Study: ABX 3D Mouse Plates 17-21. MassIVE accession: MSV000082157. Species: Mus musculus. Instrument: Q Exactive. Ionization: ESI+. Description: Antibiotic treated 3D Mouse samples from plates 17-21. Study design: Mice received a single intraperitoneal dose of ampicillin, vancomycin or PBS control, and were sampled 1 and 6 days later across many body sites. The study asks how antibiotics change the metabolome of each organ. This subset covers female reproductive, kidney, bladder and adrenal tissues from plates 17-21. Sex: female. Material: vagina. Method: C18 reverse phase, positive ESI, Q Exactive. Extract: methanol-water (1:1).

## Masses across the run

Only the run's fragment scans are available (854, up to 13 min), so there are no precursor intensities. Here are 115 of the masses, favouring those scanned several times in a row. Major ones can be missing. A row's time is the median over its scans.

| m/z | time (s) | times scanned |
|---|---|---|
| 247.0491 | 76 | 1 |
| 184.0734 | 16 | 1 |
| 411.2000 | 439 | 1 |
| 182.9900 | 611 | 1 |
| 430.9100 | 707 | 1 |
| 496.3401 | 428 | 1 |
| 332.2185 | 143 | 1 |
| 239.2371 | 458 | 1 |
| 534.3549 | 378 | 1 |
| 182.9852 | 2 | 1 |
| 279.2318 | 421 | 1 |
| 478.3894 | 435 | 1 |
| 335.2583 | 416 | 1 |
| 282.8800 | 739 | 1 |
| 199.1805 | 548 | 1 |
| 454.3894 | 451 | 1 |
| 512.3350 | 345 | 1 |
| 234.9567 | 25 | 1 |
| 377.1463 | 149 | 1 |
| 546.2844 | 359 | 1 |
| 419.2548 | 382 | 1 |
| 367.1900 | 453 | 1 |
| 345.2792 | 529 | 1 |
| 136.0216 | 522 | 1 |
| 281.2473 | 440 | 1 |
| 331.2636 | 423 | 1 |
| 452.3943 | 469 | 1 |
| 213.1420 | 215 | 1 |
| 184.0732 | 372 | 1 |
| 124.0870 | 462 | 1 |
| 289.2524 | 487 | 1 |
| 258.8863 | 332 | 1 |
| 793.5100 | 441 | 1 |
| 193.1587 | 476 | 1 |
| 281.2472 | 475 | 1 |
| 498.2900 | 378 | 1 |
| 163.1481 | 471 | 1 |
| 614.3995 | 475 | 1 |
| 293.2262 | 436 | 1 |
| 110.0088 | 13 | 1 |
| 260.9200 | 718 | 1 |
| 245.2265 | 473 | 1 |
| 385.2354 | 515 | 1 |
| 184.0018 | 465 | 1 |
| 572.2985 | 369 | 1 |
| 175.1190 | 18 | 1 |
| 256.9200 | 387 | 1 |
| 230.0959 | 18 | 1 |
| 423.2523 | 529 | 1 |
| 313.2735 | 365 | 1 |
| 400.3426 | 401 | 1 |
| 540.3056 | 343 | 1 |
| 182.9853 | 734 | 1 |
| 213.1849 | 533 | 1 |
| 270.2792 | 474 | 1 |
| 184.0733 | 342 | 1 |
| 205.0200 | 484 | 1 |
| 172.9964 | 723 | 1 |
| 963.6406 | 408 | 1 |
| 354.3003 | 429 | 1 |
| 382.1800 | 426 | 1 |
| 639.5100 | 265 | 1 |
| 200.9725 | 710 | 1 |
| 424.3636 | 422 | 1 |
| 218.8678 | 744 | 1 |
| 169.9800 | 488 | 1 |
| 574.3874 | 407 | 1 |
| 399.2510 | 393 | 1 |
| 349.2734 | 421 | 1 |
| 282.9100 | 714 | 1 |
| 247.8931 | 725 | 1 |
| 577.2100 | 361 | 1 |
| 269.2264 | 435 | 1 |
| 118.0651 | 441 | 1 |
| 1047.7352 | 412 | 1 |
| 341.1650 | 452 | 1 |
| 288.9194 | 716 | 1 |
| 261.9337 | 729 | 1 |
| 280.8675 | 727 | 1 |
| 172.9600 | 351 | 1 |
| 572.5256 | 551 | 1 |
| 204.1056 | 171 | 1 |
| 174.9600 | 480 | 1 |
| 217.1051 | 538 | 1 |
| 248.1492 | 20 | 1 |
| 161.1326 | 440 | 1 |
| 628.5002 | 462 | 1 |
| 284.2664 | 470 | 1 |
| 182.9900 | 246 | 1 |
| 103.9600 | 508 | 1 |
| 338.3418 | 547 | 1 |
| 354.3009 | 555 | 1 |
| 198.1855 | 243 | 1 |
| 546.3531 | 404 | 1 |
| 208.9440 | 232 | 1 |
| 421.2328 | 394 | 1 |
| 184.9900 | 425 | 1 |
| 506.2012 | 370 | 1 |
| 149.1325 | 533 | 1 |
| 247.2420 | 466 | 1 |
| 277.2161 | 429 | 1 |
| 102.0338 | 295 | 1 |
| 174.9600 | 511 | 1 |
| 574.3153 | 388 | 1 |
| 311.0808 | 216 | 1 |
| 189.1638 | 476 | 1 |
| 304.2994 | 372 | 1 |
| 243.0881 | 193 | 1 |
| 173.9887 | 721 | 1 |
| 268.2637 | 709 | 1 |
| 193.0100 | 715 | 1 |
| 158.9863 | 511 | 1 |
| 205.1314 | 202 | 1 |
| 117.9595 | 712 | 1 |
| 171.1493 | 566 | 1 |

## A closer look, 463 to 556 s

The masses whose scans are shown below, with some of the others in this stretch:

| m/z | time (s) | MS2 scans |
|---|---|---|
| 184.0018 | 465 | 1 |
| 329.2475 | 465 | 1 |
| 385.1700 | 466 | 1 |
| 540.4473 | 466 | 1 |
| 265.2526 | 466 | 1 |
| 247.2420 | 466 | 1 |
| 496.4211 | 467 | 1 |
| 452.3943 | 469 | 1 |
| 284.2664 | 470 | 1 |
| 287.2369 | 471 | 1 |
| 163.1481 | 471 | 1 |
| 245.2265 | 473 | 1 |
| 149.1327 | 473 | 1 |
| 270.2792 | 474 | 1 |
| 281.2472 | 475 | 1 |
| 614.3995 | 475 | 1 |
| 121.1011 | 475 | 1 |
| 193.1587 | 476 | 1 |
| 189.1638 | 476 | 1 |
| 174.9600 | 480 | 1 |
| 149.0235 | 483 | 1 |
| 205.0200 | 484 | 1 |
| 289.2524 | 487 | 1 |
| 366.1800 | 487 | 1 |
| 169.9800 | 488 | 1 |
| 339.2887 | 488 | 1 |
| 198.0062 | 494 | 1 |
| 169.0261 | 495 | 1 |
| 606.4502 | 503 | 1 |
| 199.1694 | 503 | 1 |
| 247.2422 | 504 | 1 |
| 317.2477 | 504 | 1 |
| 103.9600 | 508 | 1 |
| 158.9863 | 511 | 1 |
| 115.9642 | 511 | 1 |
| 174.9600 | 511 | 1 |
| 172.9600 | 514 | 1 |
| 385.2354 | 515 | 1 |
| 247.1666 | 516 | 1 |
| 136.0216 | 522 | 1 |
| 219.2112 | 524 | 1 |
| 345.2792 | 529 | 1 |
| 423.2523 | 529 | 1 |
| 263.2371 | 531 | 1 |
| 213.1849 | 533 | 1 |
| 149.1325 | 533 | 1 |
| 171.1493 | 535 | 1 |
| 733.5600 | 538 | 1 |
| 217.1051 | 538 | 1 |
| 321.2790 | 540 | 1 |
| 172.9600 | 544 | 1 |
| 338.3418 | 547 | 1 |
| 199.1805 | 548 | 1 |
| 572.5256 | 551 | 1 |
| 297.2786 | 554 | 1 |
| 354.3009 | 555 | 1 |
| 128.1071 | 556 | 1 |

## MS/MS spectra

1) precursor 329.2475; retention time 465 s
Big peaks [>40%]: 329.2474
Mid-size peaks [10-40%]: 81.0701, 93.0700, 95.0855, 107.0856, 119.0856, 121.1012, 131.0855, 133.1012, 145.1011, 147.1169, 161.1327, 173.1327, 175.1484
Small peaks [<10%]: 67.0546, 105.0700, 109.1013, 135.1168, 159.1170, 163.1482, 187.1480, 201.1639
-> Composition C22H33O2+; not identified further. Class: Fatty Acyls.
Peak assignments: 329.2474 C22H33O2+ (precursor); 201.1639 C15H21+; 187.1480 C14H19+; 175.1484 C13H19+; 173.1327 C13H17+; 163.1482 C12H19+; 161.1327 C12H17+; 159.1170 C12H15+; 147.1169 C11H15+; 145.1011 C11H13+; 135.1168 C10H15+; 133.1012 C10H13+; 131.0855 C10H11+; 121.1012 C9H13+; 119.0856 C9H11+; 109.1013 C8H13+; 107.0856 C8H11+; 105.0700 C8H9+; 95.0855 C7H11+; 93.0700 C7H9+; 81.0701 C6H9+; 67.0546 C5H7+

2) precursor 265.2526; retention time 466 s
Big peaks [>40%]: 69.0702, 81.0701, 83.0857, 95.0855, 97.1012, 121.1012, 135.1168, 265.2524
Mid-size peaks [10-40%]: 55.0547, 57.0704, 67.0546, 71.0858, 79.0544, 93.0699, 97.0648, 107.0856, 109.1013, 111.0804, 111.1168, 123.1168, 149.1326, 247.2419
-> Composition C18H33O+; not identified further.
Peak assignments: 265.2524 C18H33O+ (precursor); 247.2419 C18H31+ (loss of H2O); 149.1326 C11H17+; 135.1168 C10H15+; 123.1168 C9H15+; 121.1012 C9H13+; 111.1168 C8H15+; 111.0804 C7H11O+; 109.1013 C8H13+; 107.0856 C8H11+; 97.1012 C7H13+; 97.0648 C6H9O+; 95.0855 C7H11+; 93.0699 C7H9+; 83.0857 C6H11+; 81.0701 C6H9+; 79.0544 C6H7+; 71.0858 C5H11+; 69.0702 C5H9+; 67.0546 C5H7+; 57.0704 C4H9+; 55.0547 C4H7+

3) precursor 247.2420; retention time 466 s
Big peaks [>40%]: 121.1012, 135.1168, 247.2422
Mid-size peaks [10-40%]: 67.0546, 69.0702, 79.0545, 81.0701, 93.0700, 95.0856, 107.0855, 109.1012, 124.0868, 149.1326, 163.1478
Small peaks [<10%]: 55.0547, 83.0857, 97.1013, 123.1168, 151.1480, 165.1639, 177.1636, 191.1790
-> Composition C18H31+; not identified further.
Peak assignments: 247.2422 C18H31+ (precursor); 191.1790 C14H23+ (loss of C4H8); 177.1636 C13H21+ (loss of C5H10); 165.1639 C12H21+ (loss of C6H10); 163.1478 C12H19+ (loss of C6H12); 151.1480 C11H19+ (loss of C7H12); 149.1326 C11H17+ (loss of C7H14); 135.1168 C10H15+; 123.1168 C9H15+; 121.1012 C9H13+; 109.1012 C8H13+; 107.0855 C8H11+; 97.1013 C7H13+; 95.0856 C7H11+; 93.0700 C7H9+; 83.0857 C6H11+; 81.0701 C6H9+; 79.0545 C6H7+; 69.0702 C5H9+; 67.0546 C5H7+; 55.0547 C4H7+

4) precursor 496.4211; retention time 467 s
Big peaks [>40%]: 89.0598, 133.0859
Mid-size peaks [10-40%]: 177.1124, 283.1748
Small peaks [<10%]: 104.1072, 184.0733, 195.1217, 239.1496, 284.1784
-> Ion C26H58NO7+, likely [M+NH4]+ of C26H54O7; structure open.
Peak assignments: 283.1748 C12H27O7+

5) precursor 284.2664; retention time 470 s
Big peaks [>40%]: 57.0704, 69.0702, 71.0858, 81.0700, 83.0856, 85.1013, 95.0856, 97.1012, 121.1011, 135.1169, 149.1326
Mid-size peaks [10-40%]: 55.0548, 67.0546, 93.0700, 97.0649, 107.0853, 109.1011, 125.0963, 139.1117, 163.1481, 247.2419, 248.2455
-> Losses from the precursor: 2 H2O to 248.2455. Low-mass fragments fit 83.0856 C6H11+, 81.0700 C6H9+, 71.0858 C5H11+, 69.0702 C5H9+, 67.0546 C5H7+, 57.0704 C4H9+, 55.0548 C4H7+. Formula: undetermined. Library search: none.

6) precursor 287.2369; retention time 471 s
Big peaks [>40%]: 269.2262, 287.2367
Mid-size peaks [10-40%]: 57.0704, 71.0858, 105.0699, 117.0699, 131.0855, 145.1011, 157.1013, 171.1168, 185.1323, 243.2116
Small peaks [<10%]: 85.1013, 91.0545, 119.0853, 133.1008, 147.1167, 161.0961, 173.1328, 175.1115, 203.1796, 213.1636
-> Composition C20H31O+; not identified further.
Peak assignments: 287.2367 C20H31O+ (precursor); 269.2262 C20H29+ (loss of H2O); 243.2116 C18H27+ (loss of C2H4O); 213.1636 C16H21+ (loss of C4H10O); 203.1796 C15H23+ (loss of C5H8O); 185.1323 C14H17+; 175.1115 C12H15O+; 173.1328 C13H17+; 171.1168 C13H15+; 161.0961 C11H13O+; 157.1013 C12H13+; 147.1167 C11H15+; 145.1011 C11H13+; 133.1008 C10H13+; 131.0855 C10H11+; 119.0853 C9H11+; 117.0699 C9H9+; 105.0699 C8H9+; 91.0545 C7H7+; 85.1013 C6H13+; 71.0858 C5H11+; 57.0704 C4H9+

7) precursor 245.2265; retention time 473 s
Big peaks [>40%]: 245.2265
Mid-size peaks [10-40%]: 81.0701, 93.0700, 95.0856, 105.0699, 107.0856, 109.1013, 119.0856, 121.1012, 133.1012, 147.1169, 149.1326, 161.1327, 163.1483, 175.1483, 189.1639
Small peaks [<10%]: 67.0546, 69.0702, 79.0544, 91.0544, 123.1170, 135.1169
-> Composition C18H29+; not identified further.
Peak assignments: 245.2265 C18H29+ (precursor); 189.1639 C14H21+ (loss of C4H8); 175.1483 C13H19+ (loss of C5H10); 163.1483 C12H19+ (loss of C6H10); 161.1327 C12H17+ (loss of C6H12); 149.1326 C11H17+ (loss of C7H12); 147.1169 C11H15+ (loss of C7H14); 135.1169 C10H15+; 133.1012 C10H13+; 123.1170 C9H15+; 121.1012 C9H13+; 119.0856 C9H11+; 109.1013 C8H13+; 107.0856 C8H11+; 105.0699 C8H9+; 95.0856 C7H11+; 93.0700 C7H9+; 91.0544 C7H7+; 81.0701 C6H9+; 79.0544 C6H7+; 69.0702 C5H9+; 67.0546 C5H7+

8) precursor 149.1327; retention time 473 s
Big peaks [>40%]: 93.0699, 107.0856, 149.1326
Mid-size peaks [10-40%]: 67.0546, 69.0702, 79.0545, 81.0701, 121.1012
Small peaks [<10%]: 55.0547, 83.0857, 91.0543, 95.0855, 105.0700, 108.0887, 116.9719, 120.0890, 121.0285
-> Composition C11H17+; not identified further.
Peak assignments: 149.1326 C11H17+ (precursor); 121.1012 C9H13+ (loss of C2H4); 107.0856 C8H11+ (loss of C3H6); 105.0700 C8H9+ (loss of C3H8); 95.0855 C7H11+ (loss of C4H6); 93.0699 C7H9+ (loss of C4H8); 91.0543 C7H7+ (loss of C4H10); 81.0701 C6H9+ (loss of C5H8); 79.0545 C6H7+ (loss of C5H10); 69.0702 C5H9+ (loss of C6H8); 67.0546 C5H7+ (loss of C6H10); 55.0547 C4H7+ (loss of C7H10)

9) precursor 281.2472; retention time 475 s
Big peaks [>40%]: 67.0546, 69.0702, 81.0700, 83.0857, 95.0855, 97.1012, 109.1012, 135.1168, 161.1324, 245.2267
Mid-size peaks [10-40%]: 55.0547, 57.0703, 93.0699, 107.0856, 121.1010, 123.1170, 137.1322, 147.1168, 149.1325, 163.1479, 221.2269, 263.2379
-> Composition C18H33O2+; not identified further. Class: Fatty Acyls.
Peak assignments: 263.2379 C18H31O+ (loss of H2O); 245.2267 C18H29+ (loss of 2 H2O); 221.2269 C16H29+ (loss of C2H4O2); 163.1479 C12H19+; 149.1325 C11H17+; 147.1168 C11H15+; 137.1322 C10H17+; 135.1168 C10H15+; 123.1170 C9H15+; 121.1010 C9H13+; 109.1012 C8H13+; 107.0856 C8H11+; 97.1012 C7H13+; 95.0855 C7H11+; 93.0699 C7H9+; 83.0857 C6H11+; 81.0700 C6H9+; 69.0702 C5H9+; 67.0546 C5H7+; 57.0703 C4H9+; 55.0547 C4H7+

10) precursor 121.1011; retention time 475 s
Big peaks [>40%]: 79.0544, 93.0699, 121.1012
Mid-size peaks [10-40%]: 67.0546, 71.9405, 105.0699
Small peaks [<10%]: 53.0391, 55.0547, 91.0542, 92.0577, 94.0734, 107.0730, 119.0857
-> Composition C9H13+; not identified further.
Peak assignments: 121.1012 C9H13+ (precursor); 105.0699 C8H9+ (loss of CH4); 93.0699 C7H9+ (loss of C2H4); 91.0542 C7H7+ (loss of C2H6); 79.0544 C6H7+ (loss of C3H6); 67.0546 C5H7+ (loss of C4H6); 55.0547 C4H7+ (loss of C5H6)

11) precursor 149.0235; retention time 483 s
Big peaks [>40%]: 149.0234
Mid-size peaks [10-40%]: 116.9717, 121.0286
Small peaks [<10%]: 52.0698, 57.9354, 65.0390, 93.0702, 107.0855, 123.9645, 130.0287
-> Composition C8H5O3+; not identified further.
Peak assignments: 149.0234 C8H5O3+ (precursor); 121.0286 C7H5O2+ (loss of CO); 65.0390 C5H5+ (loss of C3O3)

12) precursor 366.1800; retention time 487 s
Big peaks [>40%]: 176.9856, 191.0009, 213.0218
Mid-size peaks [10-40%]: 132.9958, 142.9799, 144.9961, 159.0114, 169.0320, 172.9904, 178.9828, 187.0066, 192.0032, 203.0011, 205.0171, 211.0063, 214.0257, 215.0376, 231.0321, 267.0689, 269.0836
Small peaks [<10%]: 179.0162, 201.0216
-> Probably not a sample metabolite as such: calcium adduct ion, CaC14H32NO7+.

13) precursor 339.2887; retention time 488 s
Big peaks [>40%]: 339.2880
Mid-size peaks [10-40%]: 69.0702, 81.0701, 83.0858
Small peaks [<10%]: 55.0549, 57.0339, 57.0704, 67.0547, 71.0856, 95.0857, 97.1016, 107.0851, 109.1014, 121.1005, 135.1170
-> Ion C21H39O3+, likely [M+H-H2O]+ of C21H40O4; structure open. Class: Glycerolipids.
Peak assignments: 339.2880 C21H39O3+ (precursor); 135.1170 C10H15+; 121.1005 C9H13+; 109.1014 C8H13+; 107.0851 C8H11+; 97.1016 C7H13+; 95.0857 C7H11+; 83.0858 C6H11+; 81.0701 C6H9+; 71.0856 C5H11+; 69.0702 C5H9+; 67.0547 C5H7+; 57.0704 C4H9+; 57.0339 C3H5O+; 55.0549 C4H7+

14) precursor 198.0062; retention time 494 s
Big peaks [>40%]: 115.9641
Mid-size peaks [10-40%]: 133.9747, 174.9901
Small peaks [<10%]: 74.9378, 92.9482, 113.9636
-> Likely inorganic or metal-containing ion.

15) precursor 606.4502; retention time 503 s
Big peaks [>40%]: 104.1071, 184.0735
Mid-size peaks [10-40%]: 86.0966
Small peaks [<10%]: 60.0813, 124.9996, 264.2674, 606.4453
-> Level 3: LPC 24:1 | C32H64NO7P | [M+H]+.
Peak assignments: 606.4453 C32H65NO7P+ (precursor); 184.0735 C5H15NO4P+; 124.9996 C2H6O4P+; 104.1071 C5H14NO+; 86.0966 C5H12N+

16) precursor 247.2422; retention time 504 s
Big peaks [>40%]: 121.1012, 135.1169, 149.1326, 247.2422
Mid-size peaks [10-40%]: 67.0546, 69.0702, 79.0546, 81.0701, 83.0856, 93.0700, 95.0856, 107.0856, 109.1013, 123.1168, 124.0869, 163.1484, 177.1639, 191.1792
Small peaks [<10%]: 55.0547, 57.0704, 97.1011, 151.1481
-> Composition C18H31+; not identified further.
Peak assignments: 247.2422 C18H31+ (precursor); 191.1792 C14H23+ (loss of C4H8); 177.1639 C13H21+ (loss of C5H10); 163.1484 C12H19+ (loss of C6H12); 151.1481 C11H19+ (loss of C7H12); 149.1326 C11H17+ (loss of C7H14); 135.1169 C10H15+; 123.1168 C9H15+; 121.1012 C9H13+; 109.1013 C8H13+; 107.0856 C8H11+; 97.1011 C7H13+; 95.0856 C7H11+; 93.0700 C7H9+; 83.0856 C6H11+; 81.0701 C6H9+; 79.0546 C6H7+; 69.0702 C5H9+; 67.0546 C5H7+; 57.0704 C4H9+; 55.0547 C4H7+

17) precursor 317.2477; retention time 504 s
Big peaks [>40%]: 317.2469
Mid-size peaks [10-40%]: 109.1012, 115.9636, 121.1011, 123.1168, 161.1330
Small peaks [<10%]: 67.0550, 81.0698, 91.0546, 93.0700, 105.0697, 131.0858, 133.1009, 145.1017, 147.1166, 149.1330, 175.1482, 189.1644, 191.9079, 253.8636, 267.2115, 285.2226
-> Composition C21H33O2+; not identified further.
Peak assignments: 317.2469 C21H33O2+ (precursor); 267.2115 C20H27+; 189.1644 C14H21+; 175.1482 C13H19+; 161.1330 C12H17+; 149.1330 C11H17+; 147.1166 C11H15+; 145.1017 C11H13+; 133.1009 C10H13+; 131.0858 C10H11+; 123.1168 C9H15+; 121.1011 C9H13+; 109.1012 C8H13+; 105.0697 C8H9+; 93.0700 C7H9+; 91.0546 C7H7+; 81.0698 C6H9+; 67.0550 C5H7+

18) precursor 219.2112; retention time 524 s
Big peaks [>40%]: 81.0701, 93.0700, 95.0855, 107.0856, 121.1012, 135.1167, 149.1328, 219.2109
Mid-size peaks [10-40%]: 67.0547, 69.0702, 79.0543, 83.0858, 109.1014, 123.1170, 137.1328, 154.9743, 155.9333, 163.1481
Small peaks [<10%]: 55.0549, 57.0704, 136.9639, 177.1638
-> Composition C16H27+; not identified further.
Peak assignments: 219.2109 C16H27+ (precursor); 177.1638 C13H21+ (loss of C3H6); 163.1481 C12H19+ (loss of C4H8); 149.1328 C11H17+ (loss of C5H10); 137.1328 C10H17+ (loss of C6H10); 135.1167 C10H15+ (loss of C6H12); 123.1170 C9H15+ (loss of C7H12); 121.1012 C9H13+ (loss of C7H14); 109.1014 C8H13+; 107.0856 C8H11+; 95.0855 C7H11+; 93.0700 C7H9+; 83.0858 C6H11+; 81.0701 C6H9+; 79.0543 C6H7+; 69.0702 C5H9+; 67.0547 C5H7+; 57.0704 C4H9+; 55.0549 C4H7+

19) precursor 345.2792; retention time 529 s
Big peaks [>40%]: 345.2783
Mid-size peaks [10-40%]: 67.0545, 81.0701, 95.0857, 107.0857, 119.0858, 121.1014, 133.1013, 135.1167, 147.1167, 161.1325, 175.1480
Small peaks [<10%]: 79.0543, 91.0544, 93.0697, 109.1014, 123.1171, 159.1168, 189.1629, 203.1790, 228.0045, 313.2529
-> A weak lead: FA 22:4;O methyl ester, C23H38O3, [M+H-H2O]+.
Peak assignments: 345.2783 C23H37O2+ (precursor); 313.2529 C22H33O+ (loss of CH4O); 203.1790 C15H23+; 175.1480 C13H19+; 161.1325 C12H17+; 159.1168 C12H15+; 147.1167 C11H15+; 135.1167 C10H15+; 133.1013 C10H13+; 123.1171 C9H15+; 121.1014 C9H13+; 119.0858 C9H11+; 109.1014 C8H13+; 107.0857 C8H11+; 95.0857 C7H11+; 93.0697 C7H9+; 91.0544 C7H7+; 81.0701 C6H9+; 79.0543 C6H7+; 67.0545 C5H7+

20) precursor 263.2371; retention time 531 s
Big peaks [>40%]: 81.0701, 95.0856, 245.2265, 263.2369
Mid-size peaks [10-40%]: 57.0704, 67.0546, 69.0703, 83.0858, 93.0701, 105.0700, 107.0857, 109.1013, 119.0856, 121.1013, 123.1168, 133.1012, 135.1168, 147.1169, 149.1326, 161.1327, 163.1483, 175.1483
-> Composition C18H31O+; not identified further.
Peak assignments: 263.2369 C18H31O+ (precursor); 245.2265 C18H29+ (loss of H2O); 175.1483 C13H19+ (loss of C5H12O); 163.1483 C12H19+; 161.1327 C12H17+; 149.1326 C11H17+; 147.1169 C11H15+; 135.1168 C10H15+; 133.1012 C10H13+; 123.1168 C9H15+; 121.1013 C9H13+; 119.0856 C9H11+; 109.1013 C8H13+; 107.0857 C8H11+; 105.0700 C8H9+; 95.0856 C7H11+; 93.0701 C7H9+; 83.0858 C6H11+; 81.0701 C6H9+; 69.0703 C5H9+; 67.0546 C5H7+; 57.0704 C4H9+

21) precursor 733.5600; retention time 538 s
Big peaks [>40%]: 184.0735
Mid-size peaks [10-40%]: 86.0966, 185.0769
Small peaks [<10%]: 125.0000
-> Low-mass fragments fit 86.0966 C5H12N+. Formula candidates: C38H78N4O7P+, score 0.23. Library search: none.

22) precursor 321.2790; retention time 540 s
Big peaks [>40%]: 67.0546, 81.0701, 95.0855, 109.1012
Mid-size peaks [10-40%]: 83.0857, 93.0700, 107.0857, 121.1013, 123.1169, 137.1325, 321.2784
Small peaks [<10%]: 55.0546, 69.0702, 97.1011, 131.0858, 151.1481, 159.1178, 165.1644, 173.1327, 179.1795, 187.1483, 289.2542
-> A weak lead: FA 20:2;O methyl ester, C21H38O3, [M+H-H2O]+.
Peak assignments: 321.2784 C21H37O2+ (precursor); 179.1795 C13H23+; 173.1327 C13H17+; 165.1644 C12H21+; 159.1178 C12H15+; 151.1481 C11H19+; 137.1325 C10H17+; 131.0858 C10H11+; 123.1169 C9H15+; 121.1013 C9H13+; 109.1012 C8H13+; 107.0857 C8H11+; 97.1011 C7H13+; 95.0855 C7H11+; 93.0700 C7H9+; 83.0857 C6H11+; 81.0701 C6H9+; 69.0702 C5H9+; 67.0546 C5H7+; 55.0546 C4H7+

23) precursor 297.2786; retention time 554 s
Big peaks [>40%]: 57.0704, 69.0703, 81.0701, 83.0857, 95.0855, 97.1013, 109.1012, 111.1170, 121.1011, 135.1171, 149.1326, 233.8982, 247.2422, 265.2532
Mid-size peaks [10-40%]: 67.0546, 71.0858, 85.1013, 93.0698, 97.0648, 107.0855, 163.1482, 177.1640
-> A weak lead: FA 18:1 methyl ester, C19H36O2, [M+H]+.
Peak assignments: 265.2532 C18H33O+ (loss of CH4O); 247.2422 C18H31+; 163.1482 C12H19+; 149.1326 C11H17+; 135.1171 C10H15+; 121.1011 C9H13+; 111.1170 C8H15+; 109.1012 C8H13+; 107.0855 C8H11+; 97.1013 C7H13+; 97.0648 C6H9O+; 95.0855 C7H11+; 93.0698 C7H9+; 85.1013 C6H13+; 83.0857 C6H11+; 81.0701 C6H9+; 71.0858 C5H11+; 69.0703 C5H9+; 67.0546 C5H7+; 57.0704 C4H9+

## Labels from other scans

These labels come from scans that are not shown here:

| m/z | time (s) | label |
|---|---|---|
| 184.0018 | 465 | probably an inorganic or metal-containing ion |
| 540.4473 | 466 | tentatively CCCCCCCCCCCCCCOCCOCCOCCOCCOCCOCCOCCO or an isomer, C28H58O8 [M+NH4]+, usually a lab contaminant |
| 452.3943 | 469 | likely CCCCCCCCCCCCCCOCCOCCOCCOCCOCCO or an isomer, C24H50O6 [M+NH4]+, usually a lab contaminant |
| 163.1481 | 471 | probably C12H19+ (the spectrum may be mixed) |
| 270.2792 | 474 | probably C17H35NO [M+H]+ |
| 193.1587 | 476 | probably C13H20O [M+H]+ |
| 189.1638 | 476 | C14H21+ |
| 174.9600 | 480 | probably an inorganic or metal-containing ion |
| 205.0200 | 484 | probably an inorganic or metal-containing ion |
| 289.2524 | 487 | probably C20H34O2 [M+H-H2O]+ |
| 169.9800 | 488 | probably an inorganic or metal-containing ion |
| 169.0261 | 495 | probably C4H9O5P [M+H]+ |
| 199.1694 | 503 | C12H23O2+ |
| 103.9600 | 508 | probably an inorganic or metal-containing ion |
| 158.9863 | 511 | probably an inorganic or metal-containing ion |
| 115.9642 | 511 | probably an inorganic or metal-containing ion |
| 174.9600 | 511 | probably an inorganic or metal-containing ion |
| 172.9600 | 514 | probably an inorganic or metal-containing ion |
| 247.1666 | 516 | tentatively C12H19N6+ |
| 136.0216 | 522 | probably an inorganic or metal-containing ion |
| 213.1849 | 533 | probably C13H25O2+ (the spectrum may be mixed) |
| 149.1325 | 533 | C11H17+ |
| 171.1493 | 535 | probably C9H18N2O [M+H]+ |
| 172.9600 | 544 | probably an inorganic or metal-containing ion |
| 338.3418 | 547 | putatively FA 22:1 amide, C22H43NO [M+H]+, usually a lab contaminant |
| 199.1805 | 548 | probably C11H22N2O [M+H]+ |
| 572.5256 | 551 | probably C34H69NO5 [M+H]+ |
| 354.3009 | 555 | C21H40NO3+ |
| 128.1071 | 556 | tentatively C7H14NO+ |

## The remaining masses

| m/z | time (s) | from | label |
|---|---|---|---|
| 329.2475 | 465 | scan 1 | C22H33O2+ |
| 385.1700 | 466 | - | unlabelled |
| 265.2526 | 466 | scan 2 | C18H33O+ |
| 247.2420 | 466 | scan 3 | C18H31+ |
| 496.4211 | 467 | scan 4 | probably C26H54O7 [M+NH4]+, in a PEG-type series, so probably a contaminant |
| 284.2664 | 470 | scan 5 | unlabelled |
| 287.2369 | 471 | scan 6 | C20H31O+ |
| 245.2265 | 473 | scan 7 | C18H29+ |
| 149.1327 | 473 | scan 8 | C11H17+ |
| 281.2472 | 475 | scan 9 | C18H33O2+ |
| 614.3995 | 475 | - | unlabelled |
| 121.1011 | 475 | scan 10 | C9H13+ |
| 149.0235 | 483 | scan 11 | C8H5O3+ |
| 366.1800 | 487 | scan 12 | probably a calcium adduct ion |
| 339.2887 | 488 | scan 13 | probably C21H40O4 [M+H-H2O]+ |
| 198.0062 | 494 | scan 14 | probably an inorganic or metal-containing ion |
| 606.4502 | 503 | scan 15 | LPC 24:1, C32H64NO7P [M+H]+ |
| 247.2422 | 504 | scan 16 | C18H31+ |
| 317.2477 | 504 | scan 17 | C21H33O2+ |
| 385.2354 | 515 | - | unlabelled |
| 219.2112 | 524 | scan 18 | C16H27+ |
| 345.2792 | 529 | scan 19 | tentatively FA 22:4;O methyl ester, C23H38O3 [M+H-H2O]+ |
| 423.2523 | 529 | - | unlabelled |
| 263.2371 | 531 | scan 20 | C18H31O+ |
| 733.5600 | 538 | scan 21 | unlabelled |
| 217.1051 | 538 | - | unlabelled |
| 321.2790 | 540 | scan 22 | tentatively FA 20:2;O methyl ester, C21H38O3 [M+H-H2O]+ |
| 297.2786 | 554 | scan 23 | tentatively FA 18:1 methyl ester, C19H36O2 [M+H]+ |